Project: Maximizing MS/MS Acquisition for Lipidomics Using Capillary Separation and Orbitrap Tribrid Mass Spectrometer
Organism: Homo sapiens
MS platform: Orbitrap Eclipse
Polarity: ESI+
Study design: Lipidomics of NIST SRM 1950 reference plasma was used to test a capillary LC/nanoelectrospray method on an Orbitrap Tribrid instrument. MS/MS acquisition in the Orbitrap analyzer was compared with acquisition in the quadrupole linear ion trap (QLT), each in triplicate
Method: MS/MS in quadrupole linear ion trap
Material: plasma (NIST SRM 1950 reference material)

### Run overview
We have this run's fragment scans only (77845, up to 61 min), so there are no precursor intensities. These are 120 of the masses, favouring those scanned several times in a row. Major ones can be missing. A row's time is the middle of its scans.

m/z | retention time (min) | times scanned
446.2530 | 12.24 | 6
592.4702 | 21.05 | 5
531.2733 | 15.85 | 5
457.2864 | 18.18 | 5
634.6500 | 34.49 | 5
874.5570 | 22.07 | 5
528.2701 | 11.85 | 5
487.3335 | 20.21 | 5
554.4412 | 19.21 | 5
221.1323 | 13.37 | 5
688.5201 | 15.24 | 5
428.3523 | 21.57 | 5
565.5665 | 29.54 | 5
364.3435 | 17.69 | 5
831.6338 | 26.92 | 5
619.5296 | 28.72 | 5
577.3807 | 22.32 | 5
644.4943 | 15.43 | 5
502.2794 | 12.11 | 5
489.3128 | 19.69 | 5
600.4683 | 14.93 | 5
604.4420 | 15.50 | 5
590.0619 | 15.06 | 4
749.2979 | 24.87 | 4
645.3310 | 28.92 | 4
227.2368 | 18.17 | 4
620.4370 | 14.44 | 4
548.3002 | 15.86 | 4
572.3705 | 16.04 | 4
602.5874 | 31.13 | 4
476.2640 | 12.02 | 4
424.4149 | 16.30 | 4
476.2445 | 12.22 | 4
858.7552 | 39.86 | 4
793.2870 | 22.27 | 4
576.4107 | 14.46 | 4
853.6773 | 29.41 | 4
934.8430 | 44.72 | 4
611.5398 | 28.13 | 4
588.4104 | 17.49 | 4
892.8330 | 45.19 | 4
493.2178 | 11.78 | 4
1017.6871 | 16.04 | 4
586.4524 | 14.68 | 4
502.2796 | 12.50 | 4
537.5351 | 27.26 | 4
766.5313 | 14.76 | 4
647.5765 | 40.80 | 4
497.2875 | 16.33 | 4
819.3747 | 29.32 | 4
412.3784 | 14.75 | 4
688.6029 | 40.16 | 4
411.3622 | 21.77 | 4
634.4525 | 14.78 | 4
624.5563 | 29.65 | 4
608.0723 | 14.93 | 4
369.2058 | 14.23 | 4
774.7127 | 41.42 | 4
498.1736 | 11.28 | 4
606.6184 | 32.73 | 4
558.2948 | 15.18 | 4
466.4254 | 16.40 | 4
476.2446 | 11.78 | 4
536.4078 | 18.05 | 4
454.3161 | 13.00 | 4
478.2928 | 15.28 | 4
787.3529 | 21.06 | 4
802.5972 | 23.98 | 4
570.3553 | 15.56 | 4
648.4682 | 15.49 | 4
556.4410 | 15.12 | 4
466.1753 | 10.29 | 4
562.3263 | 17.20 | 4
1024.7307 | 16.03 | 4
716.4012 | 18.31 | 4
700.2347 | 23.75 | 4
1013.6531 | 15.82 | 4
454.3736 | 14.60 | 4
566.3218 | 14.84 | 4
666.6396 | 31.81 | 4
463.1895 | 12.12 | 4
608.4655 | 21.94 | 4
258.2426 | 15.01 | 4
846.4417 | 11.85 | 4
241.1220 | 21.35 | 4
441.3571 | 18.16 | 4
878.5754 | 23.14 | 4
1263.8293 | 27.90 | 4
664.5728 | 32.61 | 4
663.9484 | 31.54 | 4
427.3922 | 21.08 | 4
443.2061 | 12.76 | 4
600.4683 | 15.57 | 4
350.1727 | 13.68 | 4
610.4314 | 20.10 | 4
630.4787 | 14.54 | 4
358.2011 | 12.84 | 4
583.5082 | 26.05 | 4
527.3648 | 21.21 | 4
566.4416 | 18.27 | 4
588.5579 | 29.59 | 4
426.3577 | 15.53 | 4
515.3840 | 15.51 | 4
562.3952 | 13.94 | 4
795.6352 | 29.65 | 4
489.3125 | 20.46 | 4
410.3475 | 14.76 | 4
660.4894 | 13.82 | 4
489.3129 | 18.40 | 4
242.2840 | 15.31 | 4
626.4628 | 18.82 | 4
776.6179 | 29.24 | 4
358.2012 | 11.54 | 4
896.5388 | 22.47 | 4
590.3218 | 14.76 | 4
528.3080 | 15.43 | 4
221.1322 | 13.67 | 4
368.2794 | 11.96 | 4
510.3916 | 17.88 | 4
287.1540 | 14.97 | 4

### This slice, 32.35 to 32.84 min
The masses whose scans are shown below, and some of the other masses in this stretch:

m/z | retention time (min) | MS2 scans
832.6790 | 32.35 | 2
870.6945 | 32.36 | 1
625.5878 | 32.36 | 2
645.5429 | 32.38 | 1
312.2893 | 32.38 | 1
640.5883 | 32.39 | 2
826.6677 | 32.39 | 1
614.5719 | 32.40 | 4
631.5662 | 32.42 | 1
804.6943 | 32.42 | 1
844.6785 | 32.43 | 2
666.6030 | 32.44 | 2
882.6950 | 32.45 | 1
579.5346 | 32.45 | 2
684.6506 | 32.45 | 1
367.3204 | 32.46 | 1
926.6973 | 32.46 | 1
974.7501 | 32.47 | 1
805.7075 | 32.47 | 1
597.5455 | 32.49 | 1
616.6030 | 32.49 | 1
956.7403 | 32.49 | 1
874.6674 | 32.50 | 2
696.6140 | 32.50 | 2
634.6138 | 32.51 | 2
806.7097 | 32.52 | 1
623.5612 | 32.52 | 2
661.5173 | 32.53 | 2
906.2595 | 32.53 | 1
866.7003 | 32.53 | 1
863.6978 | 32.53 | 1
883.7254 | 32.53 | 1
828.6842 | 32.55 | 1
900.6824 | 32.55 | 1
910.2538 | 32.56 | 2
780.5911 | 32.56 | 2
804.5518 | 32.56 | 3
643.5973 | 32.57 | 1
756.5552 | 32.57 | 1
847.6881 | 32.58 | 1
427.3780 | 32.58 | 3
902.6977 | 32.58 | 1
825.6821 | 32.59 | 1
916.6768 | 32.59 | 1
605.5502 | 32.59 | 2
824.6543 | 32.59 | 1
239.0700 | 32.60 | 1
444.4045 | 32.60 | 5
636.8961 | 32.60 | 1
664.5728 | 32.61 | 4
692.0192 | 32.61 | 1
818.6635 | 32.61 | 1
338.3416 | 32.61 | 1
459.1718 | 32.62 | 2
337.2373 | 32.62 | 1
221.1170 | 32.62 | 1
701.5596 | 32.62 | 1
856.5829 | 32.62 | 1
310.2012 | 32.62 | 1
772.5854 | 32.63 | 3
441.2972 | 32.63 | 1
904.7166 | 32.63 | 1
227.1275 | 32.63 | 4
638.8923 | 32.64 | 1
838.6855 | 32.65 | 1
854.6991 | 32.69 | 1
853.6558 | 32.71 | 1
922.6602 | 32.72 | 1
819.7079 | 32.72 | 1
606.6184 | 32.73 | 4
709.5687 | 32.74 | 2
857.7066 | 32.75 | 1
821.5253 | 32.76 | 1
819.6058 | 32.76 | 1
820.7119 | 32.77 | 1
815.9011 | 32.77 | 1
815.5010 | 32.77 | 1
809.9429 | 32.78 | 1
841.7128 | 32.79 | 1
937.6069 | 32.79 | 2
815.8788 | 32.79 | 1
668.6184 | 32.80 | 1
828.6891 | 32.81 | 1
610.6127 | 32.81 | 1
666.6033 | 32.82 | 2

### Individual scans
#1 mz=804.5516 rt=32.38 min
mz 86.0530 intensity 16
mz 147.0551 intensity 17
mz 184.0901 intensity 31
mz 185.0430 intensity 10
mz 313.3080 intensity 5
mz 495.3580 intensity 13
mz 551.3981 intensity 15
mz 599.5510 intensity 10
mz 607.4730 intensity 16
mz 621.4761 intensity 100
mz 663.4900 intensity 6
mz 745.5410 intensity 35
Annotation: Tentative composition C44H80NNaO8P+. Estimated probability 0.67. Class: Glycerophospholipids.
Annotated peaks:
745.5410 C44H76NO6P+•
495.3580 C29H52O4P+
313.3080 C20H41O2+
185.0430 C8H9O5+

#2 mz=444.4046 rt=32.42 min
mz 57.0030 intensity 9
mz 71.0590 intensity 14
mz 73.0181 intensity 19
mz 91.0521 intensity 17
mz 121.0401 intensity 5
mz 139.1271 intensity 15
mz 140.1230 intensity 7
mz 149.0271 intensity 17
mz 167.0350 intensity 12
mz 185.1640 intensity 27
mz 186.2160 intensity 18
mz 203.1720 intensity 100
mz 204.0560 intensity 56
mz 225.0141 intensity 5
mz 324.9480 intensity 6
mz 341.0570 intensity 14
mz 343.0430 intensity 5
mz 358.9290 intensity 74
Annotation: Ion formula C26H54NO4+; adduct and structure open. This scan alone may not settle the call. Some main peaks are unassigned, so the spectrum may be mixed.

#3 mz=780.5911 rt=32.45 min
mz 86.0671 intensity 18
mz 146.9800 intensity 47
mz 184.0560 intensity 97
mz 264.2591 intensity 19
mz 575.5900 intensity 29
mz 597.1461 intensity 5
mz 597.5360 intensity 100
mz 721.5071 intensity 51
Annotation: Probably PE 40:3, C45H84NO8P, as [M+H-H2O]+.

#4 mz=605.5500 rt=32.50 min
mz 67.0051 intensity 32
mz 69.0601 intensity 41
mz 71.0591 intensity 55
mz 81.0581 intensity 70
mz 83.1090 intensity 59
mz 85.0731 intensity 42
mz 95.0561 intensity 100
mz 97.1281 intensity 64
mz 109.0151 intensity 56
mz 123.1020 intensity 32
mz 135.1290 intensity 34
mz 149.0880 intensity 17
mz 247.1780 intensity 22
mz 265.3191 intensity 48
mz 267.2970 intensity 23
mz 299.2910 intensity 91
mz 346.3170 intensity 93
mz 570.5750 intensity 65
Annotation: Tentative composition C39H73O4+. This scan alone may not settle the call.

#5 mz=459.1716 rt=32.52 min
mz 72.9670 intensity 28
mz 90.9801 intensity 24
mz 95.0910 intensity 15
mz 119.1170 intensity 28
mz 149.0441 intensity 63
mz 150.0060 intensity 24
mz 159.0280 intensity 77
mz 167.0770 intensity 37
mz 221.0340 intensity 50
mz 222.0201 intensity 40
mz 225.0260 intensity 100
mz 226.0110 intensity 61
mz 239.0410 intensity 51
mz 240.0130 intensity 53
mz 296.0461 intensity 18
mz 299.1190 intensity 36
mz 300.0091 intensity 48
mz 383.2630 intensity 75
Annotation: Unknown.

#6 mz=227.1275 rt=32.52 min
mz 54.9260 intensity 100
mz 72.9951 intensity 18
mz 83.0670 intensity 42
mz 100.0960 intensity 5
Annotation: Ion formula C12H19O4+; adduct and structure open. This scan alone may not settle the call. Some main peaks are unassigned, so the spectrum may be mixed.

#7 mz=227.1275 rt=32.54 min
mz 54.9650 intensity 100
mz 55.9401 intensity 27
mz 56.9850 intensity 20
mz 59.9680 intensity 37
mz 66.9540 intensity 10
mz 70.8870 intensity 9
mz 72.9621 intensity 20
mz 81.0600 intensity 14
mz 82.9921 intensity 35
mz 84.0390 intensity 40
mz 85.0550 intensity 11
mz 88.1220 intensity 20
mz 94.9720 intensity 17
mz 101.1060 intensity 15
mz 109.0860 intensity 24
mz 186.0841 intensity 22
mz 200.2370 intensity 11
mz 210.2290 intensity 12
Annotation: Ion formula C12H19O4+; adduct and structure open. This scan alone may not settle the call. Some main peaks are unassigned, so the spectrum may be mixed.

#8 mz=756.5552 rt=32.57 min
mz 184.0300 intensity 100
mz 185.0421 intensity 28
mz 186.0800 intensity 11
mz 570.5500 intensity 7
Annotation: Tentative composition C42H79NO8P+. This scan alone may not settle the call. Estimated probability 0.71.

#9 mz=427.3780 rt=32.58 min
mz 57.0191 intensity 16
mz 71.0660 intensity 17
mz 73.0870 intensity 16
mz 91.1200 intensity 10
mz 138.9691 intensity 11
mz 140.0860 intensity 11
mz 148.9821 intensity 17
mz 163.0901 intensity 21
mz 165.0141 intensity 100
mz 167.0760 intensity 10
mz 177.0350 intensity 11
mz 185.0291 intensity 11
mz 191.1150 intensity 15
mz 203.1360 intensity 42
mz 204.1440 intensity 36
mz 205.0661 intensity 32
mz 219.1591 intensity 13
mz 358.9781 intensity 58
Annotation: Tentative composition C26H51O4+. This scan alone may not settle the call. Some main peaks are unassigned, so the spectrum may be mixed.

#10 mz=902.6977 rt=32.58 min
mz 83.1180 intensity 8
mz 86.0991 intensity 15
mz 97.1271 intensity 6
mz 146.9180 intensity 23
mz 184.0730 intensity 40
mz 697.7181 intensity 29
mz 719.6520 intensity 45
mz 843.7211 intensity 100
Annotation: Tentative composition C54H97NO7P+. This scan alone may not settle the call.

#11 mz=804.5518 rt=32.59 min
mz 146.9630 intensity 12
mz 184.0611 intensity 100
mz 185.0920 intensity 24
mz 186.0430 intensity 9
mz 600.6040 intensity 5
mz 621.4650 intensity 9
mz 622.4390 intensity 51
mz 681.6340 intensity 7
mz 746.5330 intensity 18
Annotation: Tentative composition C46H79NO8P+. This scan alone may not settle the call.

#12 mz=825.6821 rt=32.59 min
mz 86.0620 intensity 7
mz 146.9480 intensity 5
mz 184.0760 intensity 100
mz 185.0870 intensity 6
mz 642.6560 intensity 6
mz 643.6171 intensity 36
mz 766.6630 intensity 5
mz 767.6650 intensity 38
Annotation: Ion formula C46H95N2NaO6P+; adduct and structure open. This ion alone may not settle the call. Estimated probability 0.97.
Annotated peaks:
767.6650 C45H93NaO5P+
184.0760 C12H10NO+
146.9480 C3O5P+

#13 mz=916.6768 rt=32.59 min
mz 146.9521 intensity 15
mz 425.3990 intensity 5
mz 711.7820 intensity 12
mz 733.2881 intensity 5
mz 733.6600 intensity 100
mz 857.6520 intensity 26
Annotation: [M+Na]+ of PC 44:4, C52H96NO8P. This ion alone may not settle the call. Estimated probability 0.92.
Annotated peaks:
425.3990 C27H53O3+

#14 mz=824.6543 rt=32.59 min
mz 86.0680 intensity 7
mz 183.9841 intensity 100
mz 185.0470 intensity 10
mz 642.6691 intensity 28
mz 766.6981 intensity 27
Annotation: Tentative composition C48H91NO7P+. This scan alone may not settle the call. Some main peaks are unassigned, so the spectrum may be mixed.

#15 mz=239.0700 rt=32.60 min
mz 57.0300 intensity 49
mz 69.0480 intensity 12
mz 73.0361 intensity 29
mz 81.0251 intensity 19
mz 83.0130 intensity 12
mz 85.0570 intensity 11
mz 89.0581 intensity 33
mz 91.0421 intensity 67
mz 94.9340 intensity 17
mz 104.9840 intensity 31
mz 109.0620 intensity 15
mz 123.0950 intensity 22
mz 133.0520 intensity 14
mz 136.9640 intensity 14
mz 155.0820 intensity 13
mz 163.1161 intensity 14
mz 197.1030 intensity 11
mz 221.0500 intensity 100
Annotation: No annotation.

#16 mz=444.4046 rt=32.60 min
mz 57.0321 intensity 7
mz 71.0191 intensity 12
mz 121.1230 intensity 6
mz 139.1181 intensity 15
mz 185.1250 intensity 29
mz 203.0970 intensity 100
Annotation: Tentative composition C26H54NO4+. This scan alone may not settle the call. Some main peaks are unassigned, so the spectrum may be mixed.

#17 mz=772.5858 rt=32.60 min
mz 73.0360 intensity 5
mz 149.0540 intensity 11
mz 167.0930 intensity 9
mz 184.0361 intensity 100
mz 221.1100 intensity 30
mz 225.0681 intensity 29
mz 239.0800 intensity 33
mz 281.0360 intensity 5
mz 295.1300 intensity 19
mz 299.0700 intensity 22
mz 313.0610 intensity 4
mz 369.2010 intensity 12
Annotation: Ion formula C43H83NO8P+; adduct and structure open. This scan alone may not settle the call.

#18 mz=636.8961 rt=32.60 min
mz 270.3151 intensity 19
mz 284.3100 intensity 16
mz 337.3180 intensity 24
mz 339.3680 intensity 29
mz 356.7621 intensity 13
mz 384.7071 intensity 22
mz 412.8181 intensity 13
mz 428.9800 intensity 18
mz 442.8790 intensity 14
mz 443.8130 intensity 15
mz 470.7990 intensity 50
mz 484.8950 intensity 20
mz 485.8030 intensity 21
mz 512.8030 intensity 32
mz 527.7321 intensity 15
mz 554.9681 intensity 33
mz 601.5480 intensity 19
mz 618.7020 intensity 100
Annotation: Reads as inorganic or metal-containing ion. Estimated probability 0.65.

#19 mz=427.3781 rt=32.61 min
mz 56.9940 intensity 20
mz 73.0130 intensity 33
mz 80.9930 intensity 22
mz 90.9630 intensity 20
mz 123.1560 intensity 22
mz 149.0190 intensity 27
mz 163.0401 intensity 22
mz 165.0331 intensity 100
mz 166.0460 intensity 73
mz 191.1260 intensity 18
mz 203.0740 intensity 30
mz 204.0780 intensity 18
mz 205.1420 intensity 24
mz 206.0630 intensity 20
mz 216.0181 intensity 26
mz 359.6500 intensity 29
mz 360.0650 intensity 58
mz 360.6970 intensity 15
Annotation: Tentative composition C26H51O4+. Some main peaks are unassigned, so the spectrum may be mixed.

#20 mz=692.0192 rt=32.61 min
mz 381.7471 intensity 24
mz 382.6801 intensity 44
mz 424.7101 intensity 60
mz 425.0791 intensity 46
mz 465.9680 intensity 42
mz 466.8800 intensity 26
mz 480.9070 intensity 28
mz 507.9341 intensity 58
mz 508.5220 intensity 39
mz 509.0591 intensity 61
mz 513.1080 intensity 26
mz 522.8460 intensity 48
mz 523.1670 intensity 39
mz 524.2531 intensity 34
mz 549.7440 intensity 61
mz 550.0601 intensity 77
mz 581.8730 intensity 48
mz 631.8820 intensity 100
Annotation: Reads as inorganic or metal-containing ion. Estimated probability 0.65.

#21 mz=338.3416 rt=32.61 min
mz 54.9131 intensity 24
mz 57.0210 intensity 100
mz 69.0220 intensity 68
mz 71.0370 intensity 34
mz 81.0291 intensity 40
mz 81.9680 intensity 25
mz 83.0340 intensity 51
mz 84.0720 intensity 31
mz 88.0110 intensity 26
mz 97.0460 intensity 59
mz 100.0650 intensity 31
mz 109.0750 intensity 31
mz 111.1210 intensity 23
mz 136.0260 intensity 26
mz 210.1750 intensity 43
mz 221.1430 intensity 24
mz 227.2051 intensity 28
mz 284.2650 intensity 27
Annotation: Tentative composition C22H44NO+. Some main peaks are unassigned, so the spectrum may be mixed.

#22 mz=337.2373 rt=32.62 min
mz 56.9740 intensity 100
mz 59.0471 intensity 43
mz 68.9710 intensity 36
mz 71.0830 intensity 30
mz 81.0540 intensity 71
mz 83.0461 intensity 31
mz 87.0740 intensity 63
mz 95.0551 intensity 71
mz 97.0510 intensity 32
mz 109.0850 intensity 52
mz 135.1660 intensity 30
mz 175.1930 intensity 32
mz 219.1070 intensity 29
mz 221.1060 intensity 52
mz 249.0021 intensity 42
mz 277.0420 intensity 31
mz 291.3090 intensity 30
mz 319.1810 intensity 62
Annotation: Tentative composition C20H33O4+. Some main peaks are unassigned, so the spectrum may be mixed.

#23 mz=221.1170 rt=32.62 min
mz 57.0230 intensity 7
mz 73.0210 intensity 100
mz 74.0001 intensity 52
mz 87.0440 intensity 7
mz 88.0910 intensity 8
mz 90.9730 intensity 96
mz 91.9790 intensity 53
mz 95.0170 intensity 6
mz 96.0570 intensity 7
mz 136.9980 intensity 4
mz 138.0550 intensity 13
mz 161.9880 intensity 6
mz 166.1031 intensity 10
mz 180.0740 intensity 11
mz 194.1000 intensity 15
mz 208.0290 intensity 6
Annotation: No confident match or formula.

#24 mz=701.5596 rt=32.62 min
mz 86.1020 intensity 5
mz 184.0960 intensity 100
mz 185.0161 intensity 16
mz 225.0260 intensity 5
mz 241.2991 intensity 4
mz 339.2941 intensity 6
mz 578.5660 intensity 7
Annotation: Tentatively the lipid SM 34:2;O2 (C39H77N2O6P, [M+H]+). This scan alone may not settle the call. Estimated probability 0.69.
Annotated peaks:
225.0260 C5H10N2O6P+
184.0960 C9H14NO3+

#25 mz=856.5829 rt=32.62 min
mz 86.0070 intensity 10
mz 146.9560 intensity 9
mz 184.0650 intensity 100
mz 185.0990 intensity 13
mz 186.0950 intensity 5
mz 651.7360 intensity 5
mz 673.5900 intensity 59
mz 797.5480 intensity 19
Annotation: Probably PC 40:6, C48H84NO8P, as [M+Na]+. This ion alone may not settle the call. Estimated probability 0.84.
Annotated peaks:
797.5480 C48H78O7P+

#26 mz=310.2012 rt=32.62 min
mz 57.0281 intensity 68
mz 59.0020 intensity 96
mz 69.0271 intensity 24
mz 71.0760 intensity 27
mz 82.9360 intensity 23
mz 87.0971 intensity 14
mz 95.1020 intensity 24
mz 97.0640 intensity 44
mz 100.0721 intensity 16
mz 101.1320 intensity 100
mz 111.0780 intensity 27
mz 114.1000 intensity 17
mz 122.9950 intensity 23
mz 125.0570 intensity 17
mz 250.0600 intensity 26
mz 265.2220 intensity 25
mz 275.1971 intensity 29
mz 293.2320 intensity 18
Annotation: Ion formula C17H28NO4+; adduct and structure open. Some main peaks are unassigned, so the spectrum may be mixed.

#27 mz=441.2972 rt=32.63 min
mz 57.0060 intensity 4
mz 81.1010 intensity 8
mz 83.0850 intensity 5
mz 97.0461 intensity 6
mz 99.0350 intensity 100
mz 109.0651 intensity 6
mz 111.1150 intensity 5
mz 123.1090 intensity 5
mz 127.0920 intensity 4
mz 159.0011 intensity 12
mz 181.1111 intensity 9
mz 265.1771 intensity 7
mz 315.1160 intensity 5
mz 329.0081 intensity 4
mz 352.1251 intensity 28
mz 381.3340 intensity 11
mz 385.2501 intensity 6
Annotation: No annotation.

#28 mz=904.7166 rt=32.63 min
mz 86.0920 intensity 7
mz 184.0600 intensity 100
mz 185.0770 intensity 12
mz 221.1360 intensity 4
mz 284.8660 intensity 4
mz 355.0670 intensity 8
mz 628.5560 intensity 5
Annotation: Tentatively the lipid PC 46:4 (C54H100NO8P, [M+H-H2O]+). Estimated probability 0.57.
Annotated peaks:
184.0600 C8H10NO4+

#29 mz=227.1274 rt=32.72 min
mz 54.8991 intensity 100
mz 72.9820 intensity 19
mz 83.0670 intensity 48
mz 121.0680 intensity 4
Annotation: Tentative composition C12H19O4+. This scan alone may not settle the call. Some main peaks are unassigned, so the spectrum may be mixed.

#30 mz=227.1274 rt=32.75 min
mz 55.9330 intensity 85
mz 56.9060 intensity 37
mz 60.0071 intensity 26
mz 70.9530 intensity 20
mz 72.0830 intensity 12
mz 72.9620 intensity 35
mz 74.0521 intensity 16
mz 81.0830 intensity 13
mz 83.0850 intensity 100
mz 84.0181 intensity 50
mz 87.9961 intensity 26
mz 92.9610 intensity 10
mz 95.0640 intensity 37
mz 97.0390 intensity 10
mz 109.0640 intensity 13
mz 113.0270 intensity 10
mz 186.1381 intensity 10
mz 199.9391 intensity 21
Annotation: Ion formula C12H19O4+; adduct and structure open. This scan alone may not settle the call. Some main peaks are unassigned, so the spectrum may be mixed.

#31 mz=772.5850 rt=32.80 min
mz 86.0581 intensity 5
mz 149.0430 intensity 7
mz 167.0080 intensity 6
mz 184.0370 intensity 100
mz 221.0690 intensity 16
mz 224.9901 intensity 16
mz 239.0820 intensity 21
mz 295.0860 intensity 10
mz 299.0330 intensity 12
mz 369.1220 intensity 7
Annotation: Tentative composition C43H83NO8P+.
Annotated peaks:
239.0820 C12H16O3P+
184.0370 C4H11NO5P+
149.0430 C5H9O5+

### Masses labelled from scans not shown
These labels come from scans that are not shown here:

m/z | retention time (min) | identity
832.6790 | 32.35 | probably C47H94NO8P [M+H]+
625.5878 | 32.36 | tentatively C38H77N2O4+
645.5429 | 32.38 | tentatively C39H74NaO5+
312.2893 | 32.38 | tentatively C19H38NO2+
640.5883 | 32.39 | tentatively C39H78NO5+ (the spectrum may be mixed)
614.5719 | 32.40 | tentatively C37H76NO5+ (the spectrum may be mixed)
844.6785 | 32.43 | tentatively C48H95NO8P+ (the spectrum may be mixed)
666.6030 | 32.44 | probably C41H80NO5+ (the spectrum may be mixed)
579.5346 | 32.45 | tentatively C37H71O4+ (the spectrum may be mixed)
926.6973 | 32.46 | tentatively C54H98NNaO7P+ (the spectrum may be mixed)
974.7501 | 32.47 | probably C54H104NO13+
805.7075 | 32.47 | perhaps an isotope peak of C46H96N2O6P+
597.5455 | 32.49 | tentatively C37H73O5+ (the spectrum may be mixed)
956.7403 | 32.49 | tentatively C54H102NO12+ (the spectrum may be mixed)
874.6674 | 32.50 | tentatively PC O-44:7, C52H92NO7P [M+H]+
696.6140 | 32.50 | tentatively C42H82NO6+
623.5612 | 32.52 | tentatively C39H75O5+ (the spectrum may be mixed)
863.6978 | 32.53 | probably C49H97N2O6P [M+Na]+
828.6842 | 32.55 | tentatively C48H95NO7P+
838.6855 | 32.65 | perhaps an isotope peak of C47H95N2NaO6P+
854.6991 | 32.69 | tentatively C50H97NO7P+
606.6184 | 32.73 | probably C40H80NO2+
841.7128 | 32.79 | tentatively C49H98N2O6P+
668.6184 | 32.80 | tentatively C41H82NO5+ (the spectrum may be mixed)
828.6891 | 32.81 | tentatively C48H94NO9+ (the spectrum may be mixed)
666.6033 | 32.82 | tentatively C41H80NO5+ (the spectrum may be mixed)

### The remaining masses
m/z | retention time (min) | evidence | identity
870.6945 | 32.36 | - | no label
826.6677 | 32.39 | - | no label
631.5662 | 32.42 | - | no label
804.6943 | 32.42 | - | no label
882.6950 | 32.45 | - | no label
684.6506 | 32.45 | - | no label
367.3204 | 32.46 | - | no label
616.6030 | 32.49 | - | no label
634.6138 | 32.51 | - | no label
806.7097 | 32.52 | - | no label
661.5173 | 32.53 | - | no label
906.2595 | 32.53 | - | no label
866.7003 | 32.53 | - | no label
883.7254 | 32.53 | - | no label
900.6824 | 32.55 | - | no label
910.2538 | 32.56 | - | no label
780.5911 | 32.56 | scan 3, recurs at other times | likely PE 40:3, C45H84NO8P [M+H-H2O]+ (perhaps background, or a peak's tail)
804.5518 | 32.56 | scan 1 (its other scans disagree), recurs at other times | tentatively C44H80NNaO8P+ (perhaps background, or a peak's tail)
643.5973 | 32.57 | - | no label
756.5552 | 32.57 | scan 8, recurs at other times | tentatively C42H79NO8P+ (perhaps background, or a peak's tail)
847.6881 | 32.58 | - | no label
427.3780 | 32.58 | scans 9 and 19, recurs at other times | tentatively C26H51O4+ (the spectrum may be mixed) (perhaps background, or a peak's tail)
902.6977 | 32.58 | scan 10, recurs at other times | tentatively C54H97NO7P+ (perhaps background, or a peak's tail)
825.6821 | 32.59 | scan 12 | probably C46H95N2NaO6P+
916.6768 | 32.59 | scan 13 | likely PC 44:4, C52H96NO8P [M+Na]+
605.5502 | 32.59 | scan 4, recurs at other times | tentatively C39H73O4+ (perhaps background, or a peak's tail)
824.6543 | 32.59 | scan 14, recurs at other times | tentatively C48H91NO7P+ (the spectrum may be mixed) (perhaps background, or a peak's tail)
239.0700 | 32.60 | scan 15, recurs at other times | no label (perhaps background, or a peak's tail)
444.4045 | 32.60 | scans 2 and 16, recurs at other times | probably C26H54NO4+ (the spectrum may be mixed) (perhaps background, or a peak's tail)
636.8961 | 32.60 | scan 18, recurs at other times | probably an inorganic or metal-containing ion (perhaps background, or a peak's tail)
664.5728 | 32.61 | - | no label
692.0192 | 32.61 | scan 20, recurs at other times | probably an inorganic or metal-containing ion (perhaps background, or a peak's tail)
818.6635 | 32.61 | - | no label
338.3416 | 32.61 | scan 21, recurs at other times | tentatively C22H44NO+ (the spectrum may be mixed) (perhaps background, or a peak's tail)
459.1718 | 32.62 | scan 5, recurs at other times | no label (perhaps background, or a peak's tail)
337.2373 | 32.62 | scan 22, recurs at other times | tentatively C20H33O4+ (the spectrum may be mixed) (perhaps background, or a peak's tail)
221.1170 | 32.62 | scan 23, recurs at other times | no label (perhaps background, or a peak's tail)
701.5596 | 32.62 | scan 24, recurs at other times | tentatively SM 34:2;O2, C39H77N2O6P [M+H]+ (perhaps background, or a peak's tail)
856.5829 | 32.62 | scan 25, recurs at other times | likely PC 40:6, C48H84NO8P [M+Na]+ (perhaps background, or a peak's tail)
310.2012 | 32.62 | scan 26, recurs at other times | probably C17H28NO4+ (the spectrum may be mixed) (perhaps background, or a peak's tail)
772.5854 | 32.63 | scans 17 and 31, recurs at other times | probably C43H83NO8P+ (perhaps background, or a peak's tail)
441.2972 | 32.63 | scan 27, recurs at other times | no label (perhaps background, or a peak's tail)
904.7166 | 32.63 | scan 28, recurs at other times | tentatively PC 46:4, C54H100NO8P [M+H-H2O]+ (perhaps background, or a peak's tail)
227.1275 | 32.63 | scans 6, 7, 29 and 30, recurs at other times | probably C12H19O4+ (the spectrum may be mixed) (perhaps background, or a peak's tail)
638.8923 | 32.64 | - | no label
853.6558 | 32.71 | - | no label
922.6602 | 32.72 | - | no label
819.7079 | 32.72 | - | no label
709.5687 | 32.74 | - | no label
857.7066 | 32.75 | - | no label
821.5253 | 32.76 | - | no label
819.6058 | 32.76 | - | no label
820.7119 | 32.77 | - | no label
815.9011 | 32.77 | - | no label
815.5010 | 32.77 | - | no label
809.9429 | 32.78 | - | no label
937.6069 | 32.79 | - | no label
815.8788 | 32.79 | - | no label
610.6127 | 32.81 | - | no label